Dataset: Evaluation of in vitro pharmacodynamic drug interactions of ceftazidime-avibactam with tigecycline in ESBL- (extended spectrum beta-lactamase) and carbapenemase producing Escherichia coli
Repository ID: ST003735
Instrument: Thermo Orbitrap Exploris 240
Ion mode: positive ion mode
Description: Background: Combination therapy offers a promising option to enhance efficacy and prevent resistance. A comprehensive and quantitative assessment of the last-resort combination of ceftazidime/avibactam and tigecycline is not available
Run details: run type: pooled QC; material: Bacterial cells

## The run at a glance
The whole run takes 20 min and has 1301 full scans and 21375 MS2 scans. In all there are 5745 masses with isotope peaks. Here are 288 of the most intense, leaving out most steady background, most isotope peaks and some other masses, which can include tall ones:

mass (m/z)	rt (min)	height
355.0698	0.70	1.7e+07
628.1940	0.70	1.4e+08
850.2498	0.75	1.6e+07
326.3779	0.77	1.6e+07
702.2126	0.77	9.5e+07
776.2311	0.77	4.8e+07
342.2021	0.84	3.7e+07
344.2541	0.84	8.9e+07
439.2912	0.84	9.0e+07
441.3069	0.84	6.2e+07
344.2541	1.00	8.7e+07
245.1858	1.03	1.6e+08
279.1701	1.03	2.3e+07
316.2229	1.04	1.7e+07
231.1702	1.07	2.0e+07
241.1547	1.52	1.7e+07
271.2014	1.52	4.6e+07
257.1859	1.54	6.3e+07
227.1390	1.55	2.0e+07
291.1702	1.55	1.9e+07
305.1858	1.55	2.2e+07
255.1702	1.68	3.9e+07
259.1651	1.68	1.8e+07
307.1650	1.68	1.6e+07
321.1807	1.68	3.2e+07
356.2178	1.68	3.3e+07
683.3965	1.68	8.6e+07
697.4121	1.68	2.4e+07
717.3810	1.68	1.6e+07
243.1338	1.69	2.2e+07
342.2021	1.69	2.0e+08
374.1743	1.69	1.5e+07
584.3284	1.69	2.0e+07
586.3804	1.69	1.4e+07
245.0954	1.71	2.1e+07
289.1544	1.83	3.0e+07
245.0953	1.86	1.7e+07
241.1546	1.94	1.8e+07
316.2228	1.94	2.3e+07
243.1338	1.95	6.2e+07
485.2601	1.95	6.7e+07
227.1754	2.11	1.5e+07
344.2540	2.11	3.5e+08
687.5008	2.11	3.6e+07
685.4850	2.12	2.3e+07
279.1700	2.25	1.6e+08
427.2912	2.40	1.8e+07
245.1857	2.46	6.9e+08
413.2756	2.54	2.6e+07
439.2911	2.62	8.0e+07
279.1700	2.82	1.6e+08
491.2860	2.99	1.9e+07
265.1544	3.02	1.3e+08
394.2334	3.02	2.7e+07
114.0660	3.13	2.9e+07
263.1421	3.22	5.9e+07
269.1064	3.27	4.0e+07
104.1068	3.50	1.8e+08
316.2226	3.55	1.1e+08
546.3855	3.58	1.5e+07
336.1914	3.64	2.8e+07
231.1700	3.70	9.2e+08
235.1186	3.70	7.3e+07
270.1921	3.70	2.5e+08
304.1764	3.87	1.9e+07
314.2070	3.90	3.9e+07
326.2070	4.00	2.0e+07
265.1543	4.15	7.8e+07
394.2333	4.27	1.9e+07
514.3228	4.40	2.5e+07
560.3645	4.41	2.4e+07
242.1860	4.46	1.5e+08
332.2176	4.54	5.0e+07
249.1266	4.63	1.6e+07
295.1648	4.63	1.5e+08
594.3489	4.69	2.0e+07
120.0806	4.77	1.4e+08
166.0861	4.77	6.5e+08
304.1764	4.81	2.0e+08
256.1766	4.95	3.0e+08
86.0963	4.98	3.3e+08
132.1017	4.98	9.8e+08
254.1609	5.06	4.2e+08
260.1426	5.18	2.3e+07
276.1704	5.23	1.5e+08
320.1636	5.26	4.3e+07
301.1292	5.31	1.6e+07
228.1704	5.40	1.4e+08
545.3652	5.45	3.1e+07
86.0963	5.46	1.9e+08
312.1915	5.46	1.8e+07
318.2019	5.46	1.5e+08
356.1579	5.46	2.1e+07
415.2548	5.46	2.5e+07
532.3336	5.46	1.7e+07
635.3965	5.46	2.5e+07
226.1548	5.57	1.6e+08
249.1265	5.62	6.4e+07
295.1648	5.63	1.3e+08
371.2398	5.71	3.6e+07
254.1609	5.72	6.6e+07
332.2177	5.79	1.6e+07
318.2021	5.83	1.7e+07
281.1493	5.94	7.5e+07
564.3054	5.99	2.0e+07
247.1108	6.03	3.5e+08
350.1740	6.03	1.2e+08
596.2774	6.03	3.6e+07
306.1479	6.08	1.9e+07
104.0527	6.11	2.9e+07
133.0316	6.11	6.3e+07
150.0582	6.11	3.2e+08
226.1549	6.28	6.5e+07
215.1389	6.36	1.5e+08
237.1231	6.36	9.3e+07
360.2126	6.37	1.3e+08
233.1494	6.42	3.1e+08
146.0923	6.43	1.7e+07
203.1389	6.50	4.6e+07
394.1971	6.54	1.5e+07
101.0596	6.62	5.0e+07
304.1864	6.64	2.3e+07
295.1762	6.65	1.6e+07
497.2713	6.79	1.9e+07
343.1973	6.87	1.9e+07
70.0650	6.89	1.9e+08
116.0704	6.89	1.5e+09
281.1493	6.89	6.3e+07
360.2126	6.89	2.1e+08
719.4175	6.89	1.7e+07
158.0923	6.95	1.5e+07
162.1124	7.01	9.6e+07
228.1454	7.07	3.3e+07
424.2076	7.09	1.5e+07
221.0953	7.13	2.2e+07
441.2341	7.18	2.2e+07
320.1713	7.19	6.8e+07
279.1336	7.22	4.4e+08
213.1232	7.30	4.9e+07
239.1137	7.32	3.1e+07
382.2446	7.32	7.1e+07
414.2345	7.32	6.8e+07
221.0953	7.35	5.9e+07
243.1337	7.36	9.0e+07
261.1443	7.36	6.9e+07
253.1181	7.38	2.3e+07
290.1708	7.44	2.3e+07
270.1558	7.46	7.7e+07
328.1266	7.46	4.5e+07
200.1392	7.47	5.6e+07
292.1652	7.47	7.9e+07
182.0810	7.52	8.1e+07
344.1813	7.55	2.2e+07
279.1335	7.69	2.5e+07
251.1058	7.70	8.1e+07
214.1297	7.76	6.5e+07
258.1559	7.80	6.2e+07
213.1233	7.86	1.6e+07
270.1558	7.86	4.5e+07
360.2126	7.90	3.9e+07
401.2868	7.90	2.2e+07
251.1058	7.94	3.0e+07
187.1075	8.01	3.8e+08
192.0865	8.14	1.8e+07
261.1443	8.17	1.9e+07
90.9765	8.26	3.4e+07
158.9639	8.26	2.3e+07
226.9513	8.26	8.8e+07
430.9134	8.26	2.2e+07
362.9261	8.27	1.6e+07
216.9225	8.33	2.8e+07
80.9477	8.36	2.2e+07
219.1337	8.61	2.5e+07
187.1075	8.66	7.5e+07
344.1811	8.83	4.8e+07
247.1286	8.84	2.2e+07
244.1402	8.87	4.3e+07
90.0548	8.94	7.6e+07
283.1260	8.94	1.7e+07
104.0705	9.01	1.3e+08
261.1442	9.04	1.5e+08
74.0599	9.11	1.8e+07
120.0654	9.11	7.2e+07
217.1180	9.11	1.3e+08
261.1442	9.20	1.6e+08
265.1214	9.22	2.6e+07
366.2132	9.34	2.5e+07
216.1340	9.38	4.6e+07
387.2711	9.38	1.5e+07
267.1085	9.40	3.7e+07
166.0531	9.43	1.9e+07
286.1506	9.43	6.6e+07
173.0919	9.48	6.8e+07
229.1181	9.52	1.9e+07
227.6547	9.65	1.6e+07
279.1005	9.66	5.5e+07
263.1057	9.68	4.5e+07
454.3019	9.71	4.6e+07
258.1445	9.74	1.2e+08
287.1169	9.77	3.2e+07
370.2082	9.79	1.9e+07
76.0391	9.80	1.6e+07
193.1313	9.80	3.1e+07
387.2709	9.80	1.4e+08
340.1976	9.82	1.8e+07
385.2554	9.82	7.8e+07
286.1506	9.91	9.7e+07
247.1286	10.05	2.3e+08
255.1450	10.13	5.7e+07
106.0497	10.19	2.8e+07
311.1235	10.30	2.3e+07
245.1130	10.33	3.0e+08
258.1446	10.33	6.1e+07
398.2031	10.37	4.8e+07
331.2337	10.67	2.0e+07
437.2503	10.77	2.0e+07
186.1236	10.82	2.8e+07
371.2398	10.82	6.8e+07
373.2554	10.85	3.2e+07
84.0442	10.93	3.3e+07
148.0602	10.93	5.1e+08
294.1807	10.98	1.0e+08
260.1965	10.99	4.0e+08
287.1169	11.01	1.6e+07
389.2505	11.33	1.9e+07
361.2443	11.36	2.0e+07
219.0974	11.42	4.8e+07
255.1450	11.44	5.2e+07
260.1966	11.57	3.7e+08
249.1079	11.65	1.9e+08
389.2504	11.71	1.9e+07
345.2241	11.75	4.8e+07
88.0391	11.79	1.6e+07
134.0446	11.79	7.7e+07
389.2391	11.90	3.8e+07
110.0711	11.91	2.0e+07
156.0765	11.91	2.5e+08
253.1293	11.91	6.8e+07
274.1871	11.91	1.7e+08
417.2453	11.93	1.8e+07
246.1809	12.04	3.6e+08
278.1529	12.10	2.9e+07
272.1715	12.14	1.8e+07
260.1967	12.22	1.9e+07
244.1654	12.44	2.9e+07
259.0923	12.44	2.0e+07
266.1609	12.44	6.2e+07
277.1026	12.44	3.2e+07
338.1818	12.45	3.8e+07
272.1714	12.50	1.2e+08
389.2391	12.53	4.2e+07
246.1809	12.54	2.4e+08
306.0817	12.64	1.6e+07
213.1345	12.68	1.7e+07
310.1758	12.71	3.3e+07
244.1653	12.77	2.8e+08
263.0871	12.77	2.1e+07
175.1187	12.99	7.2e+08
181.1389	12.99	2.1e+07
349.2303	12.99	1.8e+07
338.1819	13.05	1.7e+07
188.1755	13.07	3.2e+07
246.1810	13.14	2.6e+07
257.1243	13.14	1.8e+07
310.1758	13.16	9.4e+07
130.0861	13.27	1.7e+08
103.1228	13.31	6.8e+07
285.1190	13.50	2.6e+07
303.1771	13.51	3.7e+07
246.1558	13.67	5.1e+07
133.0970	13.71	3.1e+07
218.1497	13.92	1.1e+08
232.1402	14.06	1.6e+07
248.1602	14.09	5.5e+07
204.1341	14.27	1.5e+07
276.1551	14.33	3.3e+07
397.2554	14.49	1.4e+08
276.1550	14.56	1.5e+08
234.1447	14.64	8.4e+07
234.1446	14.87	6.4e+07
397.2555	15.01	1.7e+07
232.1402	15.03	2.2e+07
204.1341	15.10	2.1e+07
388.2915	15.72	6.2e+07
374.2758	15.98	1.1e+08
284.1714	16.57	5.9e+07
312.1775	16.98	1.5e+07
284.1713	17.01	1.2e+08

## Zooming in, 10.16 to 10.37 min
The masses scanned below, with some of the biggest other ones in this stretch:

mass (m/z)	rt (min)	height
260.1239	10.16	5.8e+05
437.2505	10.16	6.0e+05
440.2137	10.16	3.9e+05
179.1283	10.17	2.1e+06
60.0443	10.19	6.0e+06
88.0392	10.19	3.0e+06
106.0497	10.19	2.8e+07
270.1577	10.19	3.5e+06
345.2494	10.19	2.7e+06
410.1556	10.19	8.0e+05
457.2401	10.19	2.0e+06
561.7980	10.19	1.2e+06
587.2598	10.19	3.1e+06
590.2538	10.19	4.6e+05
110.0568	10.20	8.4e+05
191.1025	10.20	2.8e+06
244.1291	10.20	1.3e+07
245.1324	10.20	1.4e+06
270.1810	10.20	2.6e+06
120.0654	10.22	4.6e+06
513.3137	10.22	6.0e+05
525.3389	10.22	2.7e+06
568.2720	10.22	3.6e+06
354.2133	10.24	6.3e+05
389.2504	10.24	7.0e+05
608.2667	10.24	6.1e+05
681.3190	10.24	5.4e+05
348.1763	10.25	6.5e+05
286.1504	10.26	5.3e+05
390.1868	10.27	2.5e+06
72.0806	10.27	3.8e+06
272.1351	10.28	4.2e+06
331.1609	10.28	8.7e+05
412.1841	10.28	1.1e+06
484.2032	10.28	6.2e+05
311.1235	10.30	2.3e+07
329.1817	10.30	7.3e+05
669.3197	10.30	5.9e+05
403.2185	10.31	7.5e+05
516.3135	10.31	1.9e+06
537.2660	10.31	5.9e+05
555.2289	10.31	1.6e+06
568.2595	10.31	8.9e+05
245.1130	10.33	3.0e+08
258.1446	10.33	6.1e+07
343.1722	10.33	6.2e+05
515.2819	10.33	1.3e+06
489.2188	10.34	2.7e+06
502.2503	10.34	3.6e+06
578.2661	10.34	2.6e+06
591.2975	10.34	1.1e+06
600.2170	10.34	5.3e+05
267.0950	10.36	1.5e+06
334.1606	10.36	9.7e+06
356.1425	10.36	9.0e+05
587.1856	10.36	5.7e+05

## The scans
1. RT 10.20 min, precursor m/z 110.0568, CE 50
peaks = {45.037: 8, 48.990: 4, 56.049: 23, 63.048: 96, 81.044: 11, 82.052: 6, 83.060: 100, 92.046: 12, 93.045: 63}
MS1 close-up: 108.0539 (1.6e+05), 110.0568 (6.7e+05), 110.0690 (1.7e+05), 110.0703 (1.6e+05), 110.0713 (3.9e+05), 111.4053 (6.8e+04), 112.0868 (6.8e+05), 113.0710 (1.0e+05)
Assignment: Small ions: 81.044 C4H5N2+, 56.049 C3H6N+. No formula scored well. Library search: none. The spectrum may be mixed.

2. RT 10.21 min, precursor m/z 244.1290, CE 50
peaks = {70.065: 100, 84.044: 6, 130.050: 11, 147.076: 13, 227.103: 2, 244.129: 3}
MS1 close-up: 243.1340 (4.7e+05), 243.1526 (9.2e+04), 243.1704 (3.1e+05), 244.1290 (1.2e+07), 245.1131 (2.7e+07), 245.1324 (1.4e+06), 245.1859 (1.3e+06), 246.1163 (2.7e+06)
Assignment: [M+H]+ of C10H17N3O4; probably Pro-Gln, NC(=O)CCC(NC(=O)C1CCCN1)C(=O)O or a near isomer. Class: Carboxylic acids and derivatives.
Peaks: 70.065: C4H8N+ | 84.044: C4H6NO+ | 130.050: C5H8NO3+ | 147.076: C5H11N2O3+ (C5H7NO lost) | 244.129: C10H18N3O4+ (precursor)

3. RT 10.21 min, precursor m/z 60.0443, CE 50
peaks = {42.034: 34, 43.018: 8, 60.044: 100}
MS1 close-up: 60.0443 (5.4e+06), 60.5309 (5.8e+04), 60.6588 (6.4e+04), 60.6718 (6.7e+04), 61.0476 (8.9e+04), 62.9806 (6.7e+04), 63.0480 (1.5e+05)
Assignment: Ion formula C2H6NO+; adduct and structure open. May be an in-source fragment.
Peaks: 42.034: C2H4N+ (H2O lost) | 43.018: C2H3O+ (NH3 lost) | 60.044: C2H6NO+ (precursor)

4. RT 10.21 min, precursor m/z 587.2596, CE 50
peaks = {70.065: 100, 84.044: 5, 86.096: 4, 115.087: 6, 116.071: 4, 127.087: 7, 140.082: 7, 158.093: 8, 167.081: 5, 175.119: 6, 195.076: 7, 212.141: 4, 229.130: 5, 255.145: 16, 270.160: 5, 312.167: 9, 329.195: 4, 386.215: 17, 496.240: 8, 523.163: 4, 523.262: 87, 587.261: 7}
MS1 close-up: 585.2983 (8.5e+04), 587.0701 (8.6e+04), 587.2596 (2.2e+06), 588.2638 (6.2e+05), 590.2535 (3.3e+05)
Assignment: Likely formula C23H38N8O8S ([M+H]+, ion C23H39N8O8S+). Class: Polypeptides.
Ranked candidates for C23H38N8O8S [M+H]+: 16% CS(=O)CCC(NC(=O)C1CCC(=O)N1)C(=O)NCC(=O)N1CCCC1C(=O)NC(CCCNC(=N)N)C(=O)O (in silico) | 84% not listed
Peaks: 70.065: C4H8N+ | 84.044: C4H6NO+ | 86.096: C5H12N+ | 115.087: C5H11N2O+ | 127.087: C6H11N2O+ | 140.082: C6H10N3O+ | 158.093: C6H12N3O2+ | 175.119: C6H15N4O2+ | 229.130: C9H17N4O3+ | 312.167: C13H22N5O4+ | 386.215: C15H28N7O5+ | 496.240: C22H34N5O8+ (CH5N3S lost) | 523.262: C22H35N8O7+ (CH4OS lost) | 587.261: C23H39N8O8S+ (precursor)

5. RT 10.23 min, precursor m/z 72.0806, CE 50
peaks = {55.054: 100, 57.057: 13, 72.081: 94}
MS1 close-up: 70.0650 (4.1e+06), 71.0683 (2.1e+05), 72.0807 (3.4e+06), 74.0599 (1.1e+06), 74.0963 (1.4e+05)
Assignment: Ion formula C4H10N+; adduct and structure open. May be an in-source fragment.
Peaks: 55.054: C4H7+ (NH3 lost) | 72.081: C4H10N+ (precursor)

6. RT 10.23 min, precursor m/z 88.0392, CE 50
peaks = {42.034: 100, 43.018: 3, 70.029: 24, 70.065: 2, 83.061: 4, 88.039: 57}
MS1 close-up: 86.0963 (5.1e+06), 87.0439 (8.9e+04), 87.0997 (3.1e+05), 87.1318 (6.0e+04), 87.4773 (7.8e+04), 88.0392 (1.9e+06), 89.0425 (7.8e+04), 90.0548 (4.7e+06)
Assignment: Likely formula C3H5NO2 ([M+H]+, ion C3H6NO2+). Class: Carboxylic acids and derivatives.
Ranked candidates for C3H5NO2 [M+H]+: 22% Dehydroalanine, C=C(N)C(=O)O | 7% aziridine-2-carboxylic acid, O=C(O)C1CN1 | 71% not listed
Peaks: 42.034: C2H4N+ (CH2O2 lost) | 70.029: C3H4NO+ (H2O lost) | 88.039: C3H6NO2+ (precursor)

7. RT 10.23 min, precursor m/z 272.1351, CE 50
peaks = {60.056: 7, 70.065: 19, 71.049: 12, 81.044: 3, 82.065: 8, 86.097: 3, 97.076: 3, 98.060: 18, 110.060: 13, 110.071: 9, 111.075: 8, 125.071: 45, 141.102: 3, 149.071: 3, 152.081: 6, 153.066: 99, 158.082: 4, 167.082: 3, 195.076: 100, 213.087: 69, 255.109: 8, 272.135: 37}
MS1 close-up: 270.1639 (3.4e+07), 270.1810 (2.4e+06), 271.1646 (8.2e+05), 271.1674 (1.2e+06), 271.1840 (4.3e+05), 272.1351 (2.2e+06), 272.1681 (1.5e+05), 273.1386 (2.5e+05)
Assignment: Likely formula C10H17N5O4 ([M+H]+, ion C10H18N5O4+). Class: Carboxylic acids and derivatives.
Ranked candidates for C10H17N5O4 [M+H]+: 39% cyclo(L-arginyl-aspartyl), N=C(N)NCCCC1NC(=O)C(CC(=O)O)NC1=O | 61% not listed
Peaks: 70.065: C4H8N+ | 71.049: C4H7O+ | 82.065: C5H8N+ | 98.060: C5H8NO+ | 110.060: C6H8NO+ | 110.071: C5H8N3+ | 125.071: C6H9N2O+ | 152.081: C7H10N3O+ | 153.066: C7H9N2O2+ | 158.082: C7H12NO3+ | 195.076: C9H11N2O3+ (CH7N3O lost) | 213.087: C9H13N2O4+ (CH5N3 lost) | 255.109: C10H15N4O4+ (NH3 lost) | 272.135: C10H18N5O4+ (precursor)

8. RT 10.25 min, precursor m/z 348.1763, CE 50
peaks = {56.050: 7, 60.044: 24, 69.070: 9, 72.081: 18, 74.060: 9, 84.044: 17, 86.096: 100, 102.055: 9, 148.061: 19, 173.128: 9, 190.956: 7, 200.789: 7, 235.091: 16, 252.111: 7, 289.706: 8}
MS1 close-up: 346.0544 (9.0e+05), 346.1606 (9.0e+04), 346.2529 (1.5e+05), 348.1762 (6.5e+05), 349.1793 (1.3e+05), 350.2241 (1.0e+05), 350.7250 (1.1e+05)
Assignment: Likely formula C14H25N3O7 ([M+H]+, ion C14H26N3O7+). Class: Polypeptides.
Ranked candidates for C14H25N3O7 [M+H]+: 45% Ile-Ser-Glu, CCC(C)C(N)C(=O)NC(CO)C(=O)NC(CCC(=O)O)C(=O)O | 4% Ile-Glu-Ser, CCC(C)C(N)C(=O)NC(CCC(=O)O)C(=O)NC(CO)C(=O)O | 51% not listed
Peaks: 56.050: C3H6N+ | 60.044: C2H6NO+ | 69.070: C5H9+ | 72.081: C4H10N+ | 74.060: C3H8NO+ | 84.044: C4H6NO+ | 86.096: C5H12N+ | 102.055: C4H8NO2+ | 148.061: C5H10NO4+ | 173.128: C8H17N2O2+

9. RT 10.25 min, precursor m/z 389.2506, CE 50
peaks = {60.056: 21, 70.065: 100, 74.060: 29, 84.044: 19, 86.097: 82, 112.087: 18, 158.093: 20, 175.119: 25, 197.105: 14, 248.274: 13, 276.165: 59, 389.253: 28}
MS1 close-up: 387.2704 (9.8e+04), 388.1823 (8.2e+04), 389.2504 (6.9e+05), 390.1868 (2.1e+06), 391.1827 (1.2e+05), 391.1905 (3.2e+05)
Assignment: Likely formula C16H32N6O5 ([M+H]+, ion C16H33N6O5+). Class: Polypeptides.
Peaks: 70.065: C4H8N+ | 74.060: C3H8NO+ | 84.044: C4H6NO+ | 86.097: C5H12N+ | 112.087: C5H10N3+ | 158.093: C6H12N3O2+ | 175.119: C6H15N4O2+ | 197.105: C10H15NO3+• | 389.253: C16H33N6O5+ (precursor)

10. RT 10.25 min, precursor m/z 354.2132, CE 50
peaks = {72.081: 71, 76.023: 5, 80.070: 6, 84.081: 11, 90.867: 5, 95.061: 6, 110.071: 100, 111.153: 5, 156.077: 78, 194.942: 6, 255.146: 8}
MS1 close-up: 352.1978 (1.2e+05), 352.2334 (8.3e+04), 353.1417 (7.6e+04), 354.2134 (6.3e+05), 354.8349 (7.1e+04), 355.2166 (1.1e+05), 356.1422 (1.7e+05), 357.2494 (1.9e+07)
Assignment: [M+H]+ of C16H27N5O4; a weak lead is CC(C)C(N)C(=O)NC(C(=O)NC(Cc1cnc[nH]1)C(=O)O)C(C)C or something close to it. Class: Polypeptides.
Peaks: 72.081: C4H10N+ | 84.081: C5H10N+ | 95.061: C5H7N2+ | 110.071: C5H8N3+ | 156.077: C6H10N3O2+

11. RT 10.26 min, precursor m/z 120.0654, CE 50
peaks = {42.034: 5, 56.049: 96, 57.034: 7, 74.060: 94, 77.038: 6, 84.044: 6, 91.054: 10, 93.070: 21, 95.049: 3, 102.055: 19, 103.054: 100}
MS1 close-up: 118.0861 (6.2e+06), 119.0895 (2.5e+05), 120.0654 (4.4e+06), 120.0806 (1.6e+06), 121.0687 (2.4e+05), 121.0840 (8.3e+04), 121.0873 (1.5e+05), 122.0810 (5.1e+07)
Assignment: Ion formula C4H10NO3+; adduct and structure open. Class: Carboxylic acids and derivatives.
Peaks: 42.034: C2H4N+ (C2H6O3 lost) | 56.049: C3H6N+ (CH2O2 + H2O lost) | 57.034: C3H5O+ (CH5NO2 lost) | 74.060: C3H8NO+ (CH2O2 lost) | 84.044: C4H6NO+ (2 H2O lost) | 102.055: C4H8NO2+ (H2O lost)

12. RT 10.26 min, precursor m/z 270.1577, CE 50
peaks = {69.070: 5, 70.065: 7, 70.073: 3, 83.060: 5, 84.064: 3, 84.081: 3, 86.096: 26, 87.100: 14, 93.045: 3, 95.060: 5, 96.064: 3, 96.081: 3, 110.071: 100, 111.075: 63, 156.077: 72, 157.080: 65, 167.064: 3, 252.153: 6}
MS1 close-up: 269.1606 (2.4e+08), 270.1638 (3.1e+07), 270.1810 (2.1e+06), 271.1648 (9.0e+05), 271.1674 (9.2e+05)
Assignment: Small ions: 156.077 C6H10N3O2+, 110.071 C5H8N3+, 95.060 C5H7N2+, 86.096 C5H12N+, 83.060 C4H7N2+, 70.065 C4H8N+, 69.070 C5H9+. No formula scored well. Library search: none. The spectrum may be mixed.

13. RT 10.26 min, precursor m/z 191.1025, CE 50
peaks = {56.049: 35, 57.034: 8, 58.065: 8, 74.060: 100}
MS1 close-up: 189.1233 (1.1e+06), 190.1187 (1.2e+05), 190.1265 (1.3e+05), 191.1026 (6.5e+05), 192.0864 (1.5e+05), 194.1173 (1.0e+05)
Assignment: [M+H]+ of C7H14N2O4; a weak lead is H-thr-ala-oh, CC(NC(=O)C(N)C(C)O)C(=O)O or something close to it. Class: Carboxylic acids and derivatives. A better scan would help confirm this.
Peaks: 56.049: C3H6N+ | 57.034: C3H5O+ | 58.065: C3H8N+ | 74.060: C3H8NO+

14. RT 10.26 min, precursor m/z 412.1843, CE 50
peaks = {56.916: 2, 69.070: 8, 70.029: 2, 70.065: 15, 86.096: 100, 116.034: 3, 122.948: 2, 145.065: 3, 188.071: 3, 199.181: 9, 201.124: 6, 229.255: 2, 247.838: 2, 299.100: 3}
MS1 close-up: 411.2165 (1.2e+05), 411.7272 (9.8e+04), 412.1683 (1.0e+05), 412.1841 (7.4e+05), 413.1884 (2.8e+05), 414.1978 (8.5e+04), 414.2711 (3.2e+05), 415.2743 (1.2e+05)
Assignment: Tentative composition C15H31N3O8P+.
Peaks: 69.070: C5H9+ | 70.065: C4H8N+ | 86.096: C5H12N+ | 199.181: C11H23N2O+ | 201.124: C9H17N2O3+

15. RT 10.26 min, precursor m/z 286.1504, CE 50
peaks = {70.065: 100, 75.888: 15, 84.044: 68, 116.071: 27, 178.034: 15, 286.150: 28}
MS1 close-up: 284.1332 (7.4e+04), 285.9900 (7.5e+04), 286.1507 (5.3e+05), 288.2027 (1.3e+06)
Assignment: Likely formula C11H19N5O4 ([M+H]+, ion C11H20N5O4+). Class: Carboxylic acids and derivatives.
Peaks: 70.065: C4H8N+ | 84.044: C4H6NO+ | 116.071: C5H10NO2+ | 286.150: C11H20N5O4+ (precursor)

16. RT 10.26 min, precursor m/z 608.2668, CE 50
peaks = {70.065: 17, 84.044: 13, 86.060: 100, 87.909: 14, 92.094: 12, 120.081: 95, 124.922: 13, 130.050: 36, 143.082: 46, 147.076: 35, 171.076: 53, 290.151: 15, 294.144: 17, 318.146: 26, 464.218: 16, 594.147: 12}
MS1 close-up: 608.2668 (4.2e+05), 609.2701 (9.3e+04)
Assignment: Likely formula C26H37N7O10 ([M+H]+, ion C26H38N7O10+).
Peaks: 70.065: C4H8N+ | 84.044: C4H6NO+ | 86.060: C4H8NO+ | 120.081: C8H10N+ | 130.050: C5H8NO3+ | 143.082: C6H11N2O2+ | 147.076: C5H11N2O3+ | 171.076: C7H11N2O3+ | 290.151: C17H22O4+• | 294.144: C14H20N3O4+

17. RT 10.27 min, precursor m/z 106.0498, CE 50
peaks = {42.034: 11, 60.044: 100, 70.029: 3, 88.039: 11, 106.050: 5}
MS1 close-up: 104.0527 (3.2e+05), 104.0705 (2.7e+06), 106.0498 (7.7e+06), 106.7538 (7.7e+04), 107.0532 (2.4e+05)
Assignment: [M+H]+ of C3H7NO3, probably SERINE, NC(CO)C(=O)O. Class: Carboxylic acids and derivatives.
Ranked candidates for C3H7NO3 [M+H]+: 72% SERINE, NC(CO)C(=O)O | 28% not listed
Peaks: 42.034: C2H4N+ (CH2O2 + H2O lost) | 60.044: C2H6NO+ (CH2O2 lost) | 88.039: C3H6NO2+ (H2O lost) | 106.050: C3H8NO3+ (precursor)

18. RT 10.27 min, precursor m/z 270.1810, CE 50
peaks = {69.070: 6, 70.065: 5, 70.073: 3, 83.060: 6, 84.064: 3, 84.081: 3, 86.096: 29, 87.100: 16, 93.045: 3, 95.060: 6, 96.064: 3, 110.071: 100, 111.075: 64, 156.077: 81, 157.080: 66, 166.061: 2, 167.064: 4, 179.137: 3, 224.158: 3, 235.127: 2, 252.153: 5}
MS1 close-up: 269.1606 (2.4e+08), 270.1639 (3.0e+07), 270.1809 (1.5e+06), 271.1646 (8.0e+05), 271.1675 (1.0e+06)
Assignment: Ion formula C13H24N3O3+; adduct and structure open. Class: Carboxylic acids and derivatives. A better scan would help confirm this. The spectrum may be mixed.
Peaks: 69.070: C5H9+ | 70.065: C4H8N+ | 83.060: C4H7N2+ | 86.096: C5H12N+ | 95.060: C5H7N2+ | 110.071: C5H8N3+ | 156.077: C6H10N3O2+

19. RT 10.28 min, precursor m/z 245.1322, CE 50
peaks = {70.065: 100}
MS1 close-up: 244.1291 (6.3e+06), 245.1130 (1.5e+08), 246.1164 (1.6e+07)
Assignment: [M+H]+ of C10H17N3O4; probably Pro-Gln, NC(=O)CCC(NC(=O)C1CCCN1)C(=O)O or a near isomer. Class: Carboxylic acids and derivatives. What was isolated is the M+1 isotope of that ion. The spectrum may be mixed.

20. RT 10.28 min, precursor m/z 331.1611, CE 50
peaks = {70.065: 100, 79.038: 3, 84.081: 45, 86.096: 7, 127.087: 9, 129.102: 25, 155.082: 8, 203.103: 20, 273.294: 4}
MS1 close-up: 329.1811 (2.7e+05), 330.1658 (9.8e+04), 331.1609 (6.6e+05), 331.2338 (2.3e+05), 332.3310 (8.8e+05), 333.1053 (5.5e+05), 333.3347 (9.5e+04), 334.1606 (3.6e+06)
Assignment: Likely formula C13H22N4O6 ([M+H]+, ion C13H23N4O6+). Class: Polypeptides.
Peaks: 70.065: C4H8N+ | 84.081: C5H10N+ | 86.096: C5H12N+ | 127.087: C6H11N2O+ | 129.102: C6H13N2O+ | 203.103: C8H15N2O4+

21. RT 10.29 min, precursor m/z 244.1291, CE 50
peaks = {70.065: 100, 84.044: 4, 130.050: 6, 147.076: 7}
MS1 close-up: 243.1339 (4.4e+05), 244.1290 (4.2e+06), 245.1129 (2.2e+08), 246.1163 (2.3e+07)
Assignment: [M+H]+ of C10H17N3O4; probably Pro-Gln, NC(=O)CCC(NC(=O)C1CCCN1)C(=O)O or a near isomer.
Peaks: 70.065: C4H8N+ | 84.044: C4H6NO+ | 130.050: C5H8NO3+ | 147.076: C5H11N2O3+ (C5H7NO lost)

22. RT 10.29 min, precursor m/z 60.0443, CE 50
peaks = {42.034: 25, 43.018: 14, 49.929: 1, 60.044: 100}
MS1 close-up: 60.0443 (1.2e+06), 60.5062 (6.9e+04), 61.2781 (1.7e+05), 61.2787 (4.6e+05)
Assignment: Elutes with scan 17, which has this ion among its fragments, so it may be a piece broken off in the ion source. From this scan alone: Ion formula C2H6NO+; adduct and structure open. May be an in-source fragment.
Peaks: 42.034: C2H4N+ (H2O lost) | 43.018: C2H3O+ (NH3 lost) | 60.044: C2H6NO+ (precursor)

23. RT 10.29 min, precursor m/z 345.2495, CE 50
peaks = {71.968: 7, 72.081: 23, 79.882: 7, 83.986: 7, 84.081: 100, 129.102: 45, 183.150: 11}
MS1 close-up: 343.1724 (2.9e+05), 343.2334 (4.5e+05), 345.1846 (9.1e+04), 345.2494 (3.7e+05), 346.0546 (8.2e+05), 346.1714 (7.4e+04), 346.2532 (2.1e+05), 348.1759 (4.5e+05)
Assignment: Small ions: 129.102 C6H13N2O+, 84.081 C5H10N+, 72.081 C4H10N+. No formula scored well. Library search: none.

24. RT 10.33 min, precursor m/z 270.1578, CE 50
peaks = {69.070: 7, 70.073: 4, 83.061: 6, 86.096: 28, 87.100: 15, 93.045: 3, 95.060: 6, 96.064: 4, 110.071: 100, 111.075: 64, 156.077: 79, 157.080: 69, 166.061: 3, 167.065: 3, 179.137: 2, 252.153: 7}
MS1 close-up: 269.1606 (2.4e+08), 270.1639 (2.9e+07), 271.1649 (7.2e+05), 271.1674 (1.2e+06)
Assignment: Small ions: 156.077 C6H10N3O2+, 110.071 C5H8N3+, 95.060 C5H7N2+, 86.096 C5H12N+, 83.061 C4H7N2+, 69.070 C5H9+. No formula scored well. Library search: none. The spectrum may be mixed.

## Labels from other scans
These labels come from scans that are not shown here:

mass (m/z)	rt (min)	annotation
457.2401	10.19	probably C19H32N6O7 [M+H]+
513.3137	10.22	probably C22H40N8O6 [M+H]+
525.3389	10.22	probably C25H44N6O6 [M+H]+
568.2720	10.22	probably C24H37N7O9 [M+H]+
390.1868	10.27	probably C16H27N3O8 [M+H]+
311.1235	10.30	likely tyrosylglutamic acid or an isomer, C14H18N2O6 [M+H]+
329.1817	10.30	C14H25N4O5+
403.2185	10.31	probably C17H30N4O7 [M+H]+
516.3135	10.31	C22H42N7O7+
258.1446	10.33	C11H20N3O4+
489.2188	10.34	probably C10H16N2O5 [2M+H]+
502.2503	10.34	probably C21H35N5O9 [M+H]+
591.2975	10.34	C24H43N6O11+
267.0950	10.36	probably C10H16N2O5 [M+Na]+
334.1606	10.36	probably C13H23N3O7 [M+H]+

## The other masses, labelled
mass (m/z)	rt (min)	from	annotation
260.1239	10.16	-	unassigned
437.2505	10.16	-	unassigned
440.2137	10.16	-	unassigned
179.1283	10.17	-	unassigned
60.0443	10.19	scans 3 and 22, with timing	C2H6NO+, probably an in-source fragment of the molecule that gives 106.0497 (likely SERINE)
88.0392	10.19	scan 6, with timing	probably [M+H-H2O]+ of the molecule that gives 106.0497 (likely SERINE)
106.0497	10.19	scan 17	likely SERINE, C3H7NO3 [M+H]+
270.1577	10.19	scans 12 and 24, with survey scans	probably an isotope peak of 269.1605
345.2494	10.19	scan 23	unassigned
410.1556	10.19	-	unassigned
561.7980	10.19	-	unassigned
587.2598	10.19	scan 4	probably C23H38N8O8S [M+H]+
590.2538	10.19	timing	probably [M+Na]+ of the molecule that gives 568.2720 (C24H37N7O9)
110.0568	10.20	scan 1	unassigned
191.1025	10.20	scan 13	tentatively H-thr-ala-oh or an isomer, C7H14N2O4 [M+H]+
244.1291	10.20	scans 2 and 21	likely Pro-Gln or an isomer, C10H17N3O4 [M+H]+
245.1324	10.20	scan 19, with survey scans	probably an isotope peak of 244.1291
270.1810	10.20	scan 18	probably C13H24N3O3+ (the spectrum may be mixed)
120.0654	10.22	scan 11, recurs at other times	C4H10NO3+ (perhaps background, or a peak's tail)
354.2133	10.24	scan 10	tentatively CC(C)C(N)C(=O)NC(C(=O)NC(Cc1cnc[nH]1)C(=O)O)C(C)C or an isomer, C16H27N5O4 [M+H]+
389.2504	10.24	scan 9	probably C16H32N6O5 [M+H]+
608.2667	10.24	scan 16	probably C26H37N7O10 [M+H]+
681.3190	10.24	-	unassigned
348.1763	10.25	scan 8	probably C14H25N3O7 [M+H]+
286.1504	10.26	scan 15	probably C11H19N5O4 [M+H]+
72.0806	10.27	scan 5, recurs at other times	C4H10N+ (perhaps background, or a peak's tail)
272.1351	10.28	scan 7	probably C10H17N5O4 [M+H]+
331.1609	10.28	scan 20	probably C13H22N4O6 [M+H]+
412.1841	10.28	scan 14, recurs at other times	tentatively C15H31N3O8P+ (perhaps background, or a peak's tail)
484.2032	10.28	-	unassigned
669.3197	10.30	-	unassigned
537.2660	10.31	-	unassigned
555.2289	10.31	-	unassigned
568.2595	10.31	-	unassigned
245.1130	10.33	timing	probably [M+H]+ of the molecule that gives 267.0950 (C10H16N2O5)
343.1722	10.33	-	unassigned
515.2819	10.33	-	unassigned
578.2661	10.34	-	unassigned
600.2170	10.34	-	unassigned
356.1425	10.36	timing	probably [M+Na]+ of the molecule that gives 334.1606 (C13H23N3O7)
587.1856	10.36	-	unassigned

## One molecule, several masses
- At 10.19 min, 3 masses probably come from one molecule, likely SERINE (C3H7NO3): 106.0497 [M+H]+, 88.0392 [M+H-H2O]+ and 60.0443 fragment.
- At 10.22 min, 2 masses probably come from one molecule, C24H37N7O9: 568.2720 [M+H]+ and 590.2538 [M+Na]+.
- At 10.36 min, 2 masses probably come from one molecule, C13H23N3O7: 334.1606 [M+H]+ and 356.1425 [M+Na]+.
- At 10.36 min, 2 masses probably come from one molecule, C10H16N2O5: 267.0950 [M+Na]+ and 245.1130 [M+H]+.